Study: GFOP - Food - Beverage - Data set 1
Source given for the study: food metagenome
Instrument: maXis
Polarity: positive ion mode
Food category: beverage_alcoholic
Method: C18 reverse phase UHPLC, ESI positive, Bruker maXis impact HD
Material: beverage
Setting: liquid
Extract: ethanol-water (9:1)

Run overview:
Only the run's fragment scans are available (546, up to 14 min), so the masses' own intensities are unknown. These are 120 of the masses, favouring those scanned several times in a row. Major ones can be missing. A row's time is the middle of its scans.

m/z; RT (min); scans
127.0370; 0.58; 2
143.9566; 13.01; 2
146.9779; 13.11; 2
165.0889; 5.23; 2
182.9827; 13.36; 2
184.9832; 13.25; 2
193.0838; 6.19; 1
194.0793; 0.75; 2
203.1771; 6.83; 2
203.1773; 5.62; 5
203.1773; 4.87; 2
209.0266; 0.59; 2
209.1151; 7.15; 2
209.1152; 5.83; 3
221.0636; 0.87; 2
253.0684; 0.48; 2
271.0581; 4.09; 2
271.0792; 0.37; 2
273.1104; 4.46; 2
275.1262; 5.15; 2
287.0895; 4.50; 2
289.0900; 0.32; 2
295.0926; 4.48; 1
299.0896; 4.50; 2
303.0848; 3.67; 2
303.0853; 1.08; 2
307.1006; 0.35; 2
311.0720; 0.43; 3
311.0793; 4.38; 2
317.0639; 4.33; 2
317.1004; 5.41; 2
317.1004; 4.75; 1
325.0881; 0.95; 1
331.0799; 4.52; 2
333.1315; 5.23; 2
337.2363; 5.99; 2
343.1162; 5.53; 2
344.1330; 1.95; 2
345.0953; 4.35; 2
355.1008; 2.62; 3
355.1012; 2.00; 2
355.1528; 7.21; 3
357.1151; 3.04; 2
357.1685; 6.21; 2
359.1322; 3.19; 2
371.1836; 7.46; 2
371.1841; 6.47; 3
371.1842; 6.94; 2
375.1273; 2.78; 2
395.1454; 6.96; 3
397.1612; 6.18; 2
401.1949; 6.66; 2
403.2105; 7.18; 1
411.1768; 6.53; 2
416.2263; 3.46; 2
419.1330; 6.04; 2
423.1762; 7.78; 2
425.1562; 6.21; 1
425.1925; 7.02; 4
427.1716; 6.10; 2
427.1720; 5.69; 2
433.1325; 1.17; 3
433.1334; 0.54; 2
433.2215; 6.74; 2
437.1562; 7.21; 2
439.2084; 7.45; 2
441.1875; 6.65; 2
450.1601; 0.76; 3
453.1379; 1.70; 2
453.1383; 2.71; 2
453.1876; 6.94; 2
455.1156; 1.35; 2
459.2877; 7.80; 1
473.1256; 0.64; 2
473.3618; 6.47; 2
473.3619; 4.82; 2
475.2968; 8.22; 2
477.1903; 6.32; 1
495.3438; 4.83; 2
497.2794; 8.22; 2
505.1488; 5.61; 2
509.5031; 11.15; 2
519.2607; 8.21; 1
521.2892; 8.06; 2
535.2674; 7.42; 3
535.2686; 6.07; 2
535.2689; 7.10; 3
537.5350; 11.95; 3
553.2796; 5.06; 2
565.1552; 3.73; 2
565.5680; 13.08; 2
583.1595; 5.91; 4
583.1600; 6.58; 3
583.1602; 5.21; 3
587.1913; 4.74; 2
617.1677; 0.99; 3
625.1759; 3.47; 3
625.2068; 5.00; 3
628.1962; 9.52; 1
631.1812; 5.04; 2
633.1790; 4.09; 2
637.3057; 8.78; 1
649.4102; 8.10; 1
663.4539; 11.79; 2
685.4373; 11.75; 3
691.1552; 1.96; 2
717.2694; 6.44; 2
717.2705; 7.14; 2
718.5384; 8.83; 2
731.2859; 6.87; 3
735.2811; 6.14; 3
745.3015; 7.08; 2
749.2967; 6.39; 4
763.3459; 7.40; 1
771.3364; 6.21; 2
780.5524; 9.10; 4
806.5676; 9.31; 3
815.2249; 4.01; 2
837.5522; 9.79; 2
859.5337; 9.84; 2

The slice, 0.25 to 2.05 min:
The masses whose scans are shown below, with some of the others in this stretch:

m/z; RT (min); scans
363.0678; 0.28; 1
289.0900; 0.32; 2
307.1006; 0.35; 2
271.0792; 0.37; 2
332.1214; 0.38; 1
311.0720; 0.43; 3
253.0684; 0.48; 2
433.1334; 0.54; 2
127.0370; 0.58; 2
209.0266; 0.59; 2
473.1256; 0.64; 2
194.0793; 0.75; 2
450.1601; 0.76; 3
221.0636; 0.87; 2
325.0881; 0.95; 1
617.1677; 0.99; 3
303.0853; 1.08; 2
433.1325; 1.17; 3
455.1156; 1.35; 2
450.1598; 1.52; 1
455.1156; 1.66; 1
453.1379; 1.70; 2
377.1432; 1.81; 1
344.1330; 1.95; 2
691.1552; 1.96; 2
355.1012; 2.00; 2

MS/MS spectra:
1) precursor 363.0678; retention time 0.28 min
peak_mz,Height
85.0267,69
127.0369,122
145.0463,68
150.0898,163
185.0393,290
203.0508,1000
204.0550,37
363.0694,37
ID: Tentative composition C15H16NaO9+. This ion alone may not settle the call.

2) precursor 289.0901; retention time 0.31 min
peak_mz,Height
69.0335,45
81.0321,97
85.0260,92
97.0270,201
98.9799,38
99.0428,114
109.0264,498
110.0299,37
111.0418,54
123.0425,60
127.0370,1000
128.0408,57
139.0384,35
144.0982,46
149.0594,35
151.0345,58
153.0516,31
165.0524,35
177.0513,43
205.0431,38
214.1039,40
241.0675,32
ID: The ion is C12H17O8+. Confidence 1.00.

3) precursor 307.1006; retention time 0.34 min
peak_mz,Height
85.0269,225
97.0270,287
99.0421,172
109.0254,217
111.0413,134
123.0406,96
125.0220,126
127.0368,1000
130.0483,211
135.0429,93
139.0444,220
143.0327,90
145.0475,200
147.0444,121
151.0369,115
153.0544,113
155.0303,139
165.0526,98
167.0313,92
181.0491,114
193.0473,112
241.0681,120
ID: The ion is C12H19O9+. Confidence 0.93.

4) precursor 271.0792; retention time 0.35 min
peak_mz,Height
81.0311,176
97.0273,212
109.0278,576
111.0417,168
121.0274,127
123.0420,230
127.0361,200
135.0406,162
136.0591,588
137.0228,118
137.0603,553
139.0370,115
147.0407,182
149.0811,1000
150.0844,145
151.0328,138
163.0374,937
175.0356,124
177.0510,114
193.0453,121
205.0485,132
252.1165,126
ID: Neutral losses: C5H8O4 to 139.0370. Tentative composition C12H15O7+. This ion alone may not settle the call. Confidence 0.60.

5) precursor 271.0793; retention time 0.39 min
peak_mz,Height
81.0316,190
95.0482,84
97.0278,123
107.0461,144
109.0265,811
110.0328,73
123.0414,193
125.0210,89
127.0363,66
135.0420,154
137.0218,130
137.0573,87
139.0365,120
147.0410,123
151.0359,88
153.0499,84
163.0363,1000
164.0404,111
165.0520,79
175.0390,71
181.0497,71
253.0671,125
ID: The ion is C12H15O7+. Confidence 0.99.

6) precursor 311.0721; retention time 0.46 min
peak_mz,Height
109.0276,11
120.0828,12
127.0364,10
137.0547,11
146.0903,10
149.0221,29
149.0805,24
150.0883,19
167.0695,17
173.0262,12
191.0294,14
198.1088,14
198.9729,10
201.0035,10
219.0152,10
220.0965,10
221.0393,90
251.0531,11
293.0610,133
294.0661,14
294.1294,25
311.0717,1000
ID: Neutral losses: H2O to 293.0610. Tentative composition C12H16NaO8+. Confidence 0.54.

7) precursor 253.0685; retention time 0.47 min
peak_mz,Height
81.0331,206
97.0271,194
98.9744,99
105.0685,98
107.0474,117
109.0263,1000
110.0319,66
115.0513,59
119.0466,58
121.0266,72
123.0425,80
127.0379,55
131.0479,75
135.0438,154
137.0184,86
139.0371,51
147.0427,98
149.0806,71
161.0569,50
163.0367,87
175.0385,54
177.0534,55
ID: The ion is C12H13O6+. Confidence 0.98.

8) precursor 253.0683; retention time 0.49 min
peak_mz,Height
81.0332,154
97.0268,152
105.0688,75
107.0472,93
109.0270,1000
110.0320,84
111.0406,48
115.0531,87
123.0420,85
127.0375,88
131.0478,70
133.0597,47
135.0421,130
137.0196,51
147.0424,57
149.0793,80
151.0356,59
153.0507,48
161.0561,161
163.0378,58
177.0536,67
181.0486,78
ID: The ion is C12H13O6+. Confidence 0.98.

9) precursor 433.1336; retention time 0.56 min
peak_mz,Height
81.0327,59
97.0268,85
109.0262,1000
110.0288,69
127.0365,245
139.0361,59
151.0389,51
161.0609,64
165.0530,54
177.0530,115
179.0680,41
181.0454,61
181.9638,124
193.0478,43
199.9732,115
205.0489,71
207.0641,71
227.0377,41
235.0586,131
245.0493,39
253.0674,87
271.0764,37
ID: Neutral losses: C12H20O10 to 109.0262. Fragment formulas: 235.0586 C12H11O5+, 127.0365 C6H7O3+, 109.0262 C6H5O2+. Tentative composition C18H25O12+. Confidence 0.77.

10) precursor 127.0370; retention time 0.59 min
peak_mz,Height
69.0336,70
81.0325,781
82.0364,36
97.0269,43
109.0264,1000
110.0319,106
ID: The ion is C6H7O3+. Confidence 1.00.

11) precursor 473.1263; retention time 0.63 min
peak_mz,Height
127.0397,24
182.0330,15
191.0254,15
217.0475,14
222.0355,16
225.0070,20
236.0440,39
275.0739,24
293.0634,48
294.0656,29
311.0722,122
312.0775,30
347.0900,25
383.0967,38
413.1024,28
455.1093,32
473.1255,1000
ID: The ion is C18H26NaO13+. This ion alone may not settle the call. Confidence 0.90.

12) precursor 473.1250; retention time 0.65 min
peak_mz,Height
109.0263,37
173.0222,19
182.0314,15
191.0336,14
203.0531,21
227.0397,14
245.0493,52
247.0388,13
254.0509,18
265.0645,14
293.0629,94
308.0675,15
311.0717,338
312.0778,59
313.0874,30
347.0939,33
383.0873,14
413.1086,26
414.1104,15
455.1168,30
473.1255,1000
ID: The ion is C18H26NaO13+. This ion alone may not settle the call. Confidence 0.92.

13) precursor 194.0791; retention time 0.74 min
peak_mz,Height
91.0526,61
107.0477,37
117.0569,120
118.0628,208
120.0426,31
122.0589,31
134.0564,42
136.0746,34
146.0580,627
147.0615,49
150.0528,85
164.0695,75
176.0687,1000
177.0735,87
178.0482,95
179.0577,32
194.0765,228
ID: Likely formula C10H11NO3 ([M+H]+, ion C10H12NO3+). Confidence 0.78.
Candidates for C10H11NO3 [M+H]+, with the chance of each: 5,6,7,8-tetrahydro-[1,3]dioxolo[4,5-g]quinolin-7-ol, OC1CNc2cc3c(cc2C1)OCO3 (0.10); 5,6,7,8-tetrahydro-[1,3]dioxolo[4,5-g]quinolin-6-ol, OC1CCc2cc3c(cc2N1)OCO3 (0.05); CN1CC(O)c2cc3c(cc21)OCO3 (in silico) (0.03); something else (0.82)

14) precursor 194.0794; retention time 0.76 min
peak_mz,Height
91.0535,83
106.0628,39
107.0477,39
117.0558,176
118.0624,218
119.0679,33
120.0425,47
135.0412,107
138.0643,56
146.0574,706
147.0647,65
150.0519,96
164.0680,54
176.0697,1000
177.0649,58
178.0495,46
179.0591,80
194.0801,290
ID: Likely formula C10H11NO3 ([M+H]+, ion C10H12NO3+). Confidence 0.77.
Candidates for C10H11NO3 [M+H]+, with the chance of each: 5,6,7,8-tetrahydro-[1,3]dioxolo[4,5-g]quinolin-7-ol, OC1CNc2cc3c(cc2C1)OCO3 (0.10); 5,6,7,8-tetrahydro-[1,3]dioxolo[4,5-g]quinolin-6-ol, OC1CCc2cc3c(cc2N1)OCO3 (0.05); CN1CC(O)c2cc3c(cc21)OCO3 (in silico) (0.03); something else (0.82)

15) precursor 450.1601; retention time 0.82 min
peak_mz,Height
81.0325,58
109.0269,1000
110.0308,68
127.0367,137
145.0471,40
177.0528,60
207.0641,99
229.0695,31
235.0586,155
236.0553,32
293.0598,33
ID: Fragments: 235.0586 C12H11O5+, 127.0367 C6H7O3+, 109.0269 C6H5O2+. Likely formula C18H24O12 ([M+NH4]+, ion C18H28NO12+). Confidence 0.87.

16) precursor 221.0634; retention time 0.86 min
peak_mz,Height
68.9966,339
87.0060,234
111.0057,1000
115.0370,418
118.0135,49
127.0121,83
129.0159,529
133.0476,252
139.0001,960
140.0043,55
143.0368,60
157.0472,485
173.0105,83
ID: Likely formula C8H12O7 ([M+H]+, ion C8H13O7+). Confidence 0.99. Class: Carboxylic acids and derivatives.
Candidates for C8H12O7 [M+H]+, with the chance of each: 2-(2-ethoxy-2-oxoethyl)-2-hydroxybutanedioic acid, CCOC(=O)CC(O)(CC(=O)O)C(=O)O (0.40); Citronensauredimethylester, COC(=O)CC(O)(CC(=O)OC)C(=O)O (0.04); 3-ethoxycarbonyl-3-hydroxypentanedioic acid, CCOC(=O)C(O)(CC(=O)O)CC(=O)O (0.03); something else (0.53)

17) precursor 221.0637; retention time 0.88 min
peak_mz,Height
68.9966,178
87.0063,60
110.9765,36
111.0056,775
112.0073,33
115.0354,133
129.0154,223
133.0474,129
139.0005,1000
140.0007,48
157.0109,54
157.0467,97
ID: Likely formula C8H12O7 ([M+H]+, ion C8H13O7+). Confidence 1.00. Class: Carboxylic acids and derivatives.
Candidates for C8H12O7 [M+H]+, with the chance of each: 2-(2-ethoxy-2-oxoethyl)-2-hydroxybutanedioic acid, CCOC(=O)CC(O)(CC(=O)O)C(=O)O (0.40); Citronensauredimethylester, COC(=O)CC(O)(CC(=O)OC)C(=O)O (0.04); 3-ethoxycarbonyl-3-hydroxypentanedioic acid, CCOC(=O)C(O)(CC(=O)O)CC(=O)O (0.03); something else (0.53)

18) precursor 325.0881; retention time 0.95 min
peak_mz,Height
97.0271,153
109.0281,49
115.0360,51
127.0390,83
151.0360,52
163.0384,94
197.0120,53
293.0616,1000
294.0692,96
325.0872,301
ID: Fragments: 293.0616 C12H14NaO7+, 163.0384 C9H7O3+, 97.0271 C5H5O2+. Likely formula C13H18O8 ([M+Na]+, ion C13H18NaO8+). Confidence 0.90.

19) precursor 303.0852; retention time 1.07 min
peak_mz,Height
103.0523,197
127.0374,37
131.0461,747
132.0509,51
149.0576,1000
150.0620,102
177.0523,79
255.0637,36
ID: Assigned ions: 177.0523 C10H9O3+, 149.0576 C9H9O2+, 103.0523 C8H7+. Likely formula C16H14O6 ([M+H]+, ion C16H15O6+). Confidence 0.98.
Candidates for C16H14O6 [M+H]+, with the chance of each: Hematoxylin, Oc1cc2c(cc1O)C1c3ccc(O)c(O)c3OCC1(O)C2 (0.10); something else (0.90)

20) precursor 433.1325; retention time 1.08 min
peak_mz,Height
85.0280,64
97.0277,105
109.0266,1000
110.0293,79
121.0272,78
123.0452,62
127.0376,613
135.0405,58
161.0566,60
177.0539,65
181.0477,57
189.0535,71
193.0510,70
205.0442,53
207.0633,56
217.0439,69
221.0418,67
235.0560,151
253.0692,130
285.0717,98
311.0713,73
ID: Neutral losses: C6H12O6 to 253.0692, C12H20O10 to 109.0266. Tentative composition C18H25O12+. Confidence 0.77.

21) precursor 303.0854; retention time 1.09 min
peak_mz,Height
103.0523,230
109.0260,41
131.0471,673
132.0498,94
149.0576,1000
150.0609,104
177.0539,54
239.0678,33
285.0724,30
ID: Likely formula C16H14O6 ([M+H]+, ion C16H15O6+). Confidence 0.98.
Candidates for C16H14O6 [M+H]+, with the chance of each: Hematoxylin, Oc1cc2c(cc1O)C1c3ccc(O)c(O)c3OCC1(O)C2 (0.10); something else (0.90)

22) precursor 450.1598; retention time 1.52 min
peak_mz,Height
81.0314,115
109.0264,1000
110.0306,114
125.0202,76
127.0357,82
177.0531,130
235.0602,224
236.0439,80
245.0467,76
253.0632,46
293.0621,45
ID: The ion is C18H28NO12+. Confidence 0.94.

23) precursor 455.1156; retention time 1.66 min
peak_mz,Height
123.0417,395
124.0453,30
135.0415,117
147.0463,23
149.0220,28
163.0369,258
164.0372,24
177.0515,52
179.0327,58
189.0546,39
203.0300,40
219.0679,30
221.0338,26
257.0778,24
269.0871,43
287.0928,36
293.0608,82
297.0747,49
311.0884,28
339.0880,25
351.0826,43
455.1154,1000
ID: Fragments: 163.0369 C9H7O3+, 123.0417 C7H7O2+. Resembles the [M+H]+ spectrum of a known compound (O=C(Cc1ccc(O)c(O)c1)C(O)c1ccc(O)c(C2OC(CO)C(O)C(O)C2O)c1O, m/z 453.1391); the precursor differs by +O -CH2. That gives C20H22O12 ([M+H]+). The scaffold is a hypothesis.

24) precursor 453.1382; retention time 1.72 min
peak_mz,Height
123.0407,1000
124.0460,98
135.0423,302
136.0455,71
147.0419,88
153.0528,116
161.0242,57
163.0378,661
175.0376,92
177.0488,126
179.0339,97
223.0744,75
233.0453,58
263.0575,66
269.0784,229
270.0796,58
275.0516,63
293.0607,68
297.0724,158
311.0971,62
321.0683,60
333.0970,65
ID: The ion is C21H25O11+. Confidence 1.00. Class: Linear 1,3-diarylpropanoids.

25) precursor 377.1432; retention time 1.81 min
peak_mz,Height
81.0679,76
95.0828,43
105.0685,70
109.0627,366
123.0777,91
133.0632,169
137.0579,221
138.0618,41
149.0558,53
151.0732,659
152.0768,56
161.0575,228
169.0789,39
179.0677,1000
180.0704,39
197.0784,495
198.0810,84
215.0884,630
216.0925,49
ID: Neutral losses: C6H10O5 to 215.0884, C6H12O6 to 197.0784. [M+H]+ of C16H24O10; a weak lead is loganic acid, CC1C(O)CC2C(C(=O)O)=COC(OC3OC(CO)C(O)C(O)C3O)C21 or something close to it. Confidence 0.58. Class: Prenol lipids.
Candidates for C16H24O10 [M+H]+, with the chance of each: loganic acid, CC1C(O)CC2C(C(=O)O)=COC(OC3OC(CO)C(O)C(O)C3O)C21 (0.48); Adoxosidic acid, O=C(O)C1=COC(OC2OC(CO)C(O)C(O)C2O)C2C(CO)CCC12 (0.03); something else (0.49)

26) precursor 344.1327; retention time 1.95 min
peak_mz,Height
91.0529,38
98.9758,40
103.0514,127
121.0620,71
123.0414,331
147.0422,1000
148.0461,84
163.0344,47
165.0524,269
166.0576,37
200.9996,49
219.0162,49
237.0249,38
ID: [M+NH4]+ of C15H18O8; a weak lead is Coumaroyl Hexoside, O=C(C=Cc1ccc(O)cc1)OC1OC(CO)C(O)C(O)C1O or something close to it. Confidence 0.54. Class: Cinnamic acids and derivatives.

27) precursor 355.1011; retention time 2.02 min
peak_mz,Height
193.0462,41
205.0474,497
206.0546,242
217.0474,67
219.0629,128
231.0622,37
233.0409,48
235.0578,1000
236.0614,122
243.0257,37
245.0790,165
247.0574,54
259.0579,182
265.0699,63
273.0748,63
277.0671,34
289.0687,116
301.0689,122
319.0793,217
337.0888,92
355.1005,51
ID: Neutral losses: 2 H2O to 319.0793, 3 H2O to 301.0689. Assigned ions: 319.0793 C16H15O7+, 259.0579 C14H11O5+, 245.0790 C14H13O4+, 235.0578 C12H11O5+, 219.0629 C12H11O4+, 205.0474 C11H9O4+. [M+H]+ of C16H18O9; a weak lead is Biflorin, Cc1cc(=O)c2c(O)c(C3OC(CO)C(O)C(O)C3O)c(O)cc2o1 or something close to it. Confidence 0.52.
Candidates for C16H18O9 [M+H]+, with the chance of each: Biflorin, Cc1cc(=O)c2c(O)c(C3OC(CO)C(O)C(O)C3O)c(O)cc2o1 (0.24); Isobiflorin, Cc1cc(=O)c2c(O)cc(O)c(C3OC(CO)C(O)C(O)C3O)c2o1 (0.21); something else (0.55)

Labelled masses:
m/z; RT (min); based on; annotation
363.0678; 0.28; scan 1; tentatively C15H16NaO9+
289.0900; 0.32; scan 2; C12H17O8+
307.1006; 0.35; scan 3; C12H19O9+
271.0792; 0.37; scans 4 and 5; tentatively C12H15O7+
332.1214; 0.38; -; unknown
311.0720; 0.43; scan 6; tentatively C12H16NaO8+
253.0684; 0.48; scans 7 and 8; C12H13O6+
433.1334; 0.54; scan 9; tentatively C18H25O12+
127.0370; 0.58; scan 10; C6H7O3+
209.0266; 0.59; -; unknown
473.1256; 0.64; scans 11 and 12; probably C18H26NaO13+
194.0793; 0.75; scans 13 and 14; probably C10H11NO3 [M+H]+
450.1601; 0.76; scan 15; probably C18H24O12 [M+NH4]+
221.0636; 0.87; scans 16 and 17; probably C8H12O7 [M+H]+
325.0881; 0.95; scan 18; probably C13H18O8 [M+Na]+
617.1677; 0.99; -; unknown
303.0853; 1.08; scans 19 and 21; probably C16H14O6 [M+H]+
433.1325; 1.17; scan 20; tentatively C18H25O12+
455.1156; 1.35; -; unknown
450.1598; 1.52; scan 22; C18H28NO12+
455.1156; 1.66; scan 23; probably C20H22O12 [M+H]+
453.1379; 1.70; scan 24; C21H25O11+
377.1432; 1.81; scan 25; tentatively loganic acid or an isomer, C16H24O10 [M+H]+
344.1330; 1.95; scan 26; tentatively Coumaroyl Hexoside or an isomer, C15H18O8 [M+NH4]+
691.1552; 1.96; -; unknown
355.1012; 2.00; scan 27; tentatively Biflorin or an isomer, C16H18O9 [M+H]+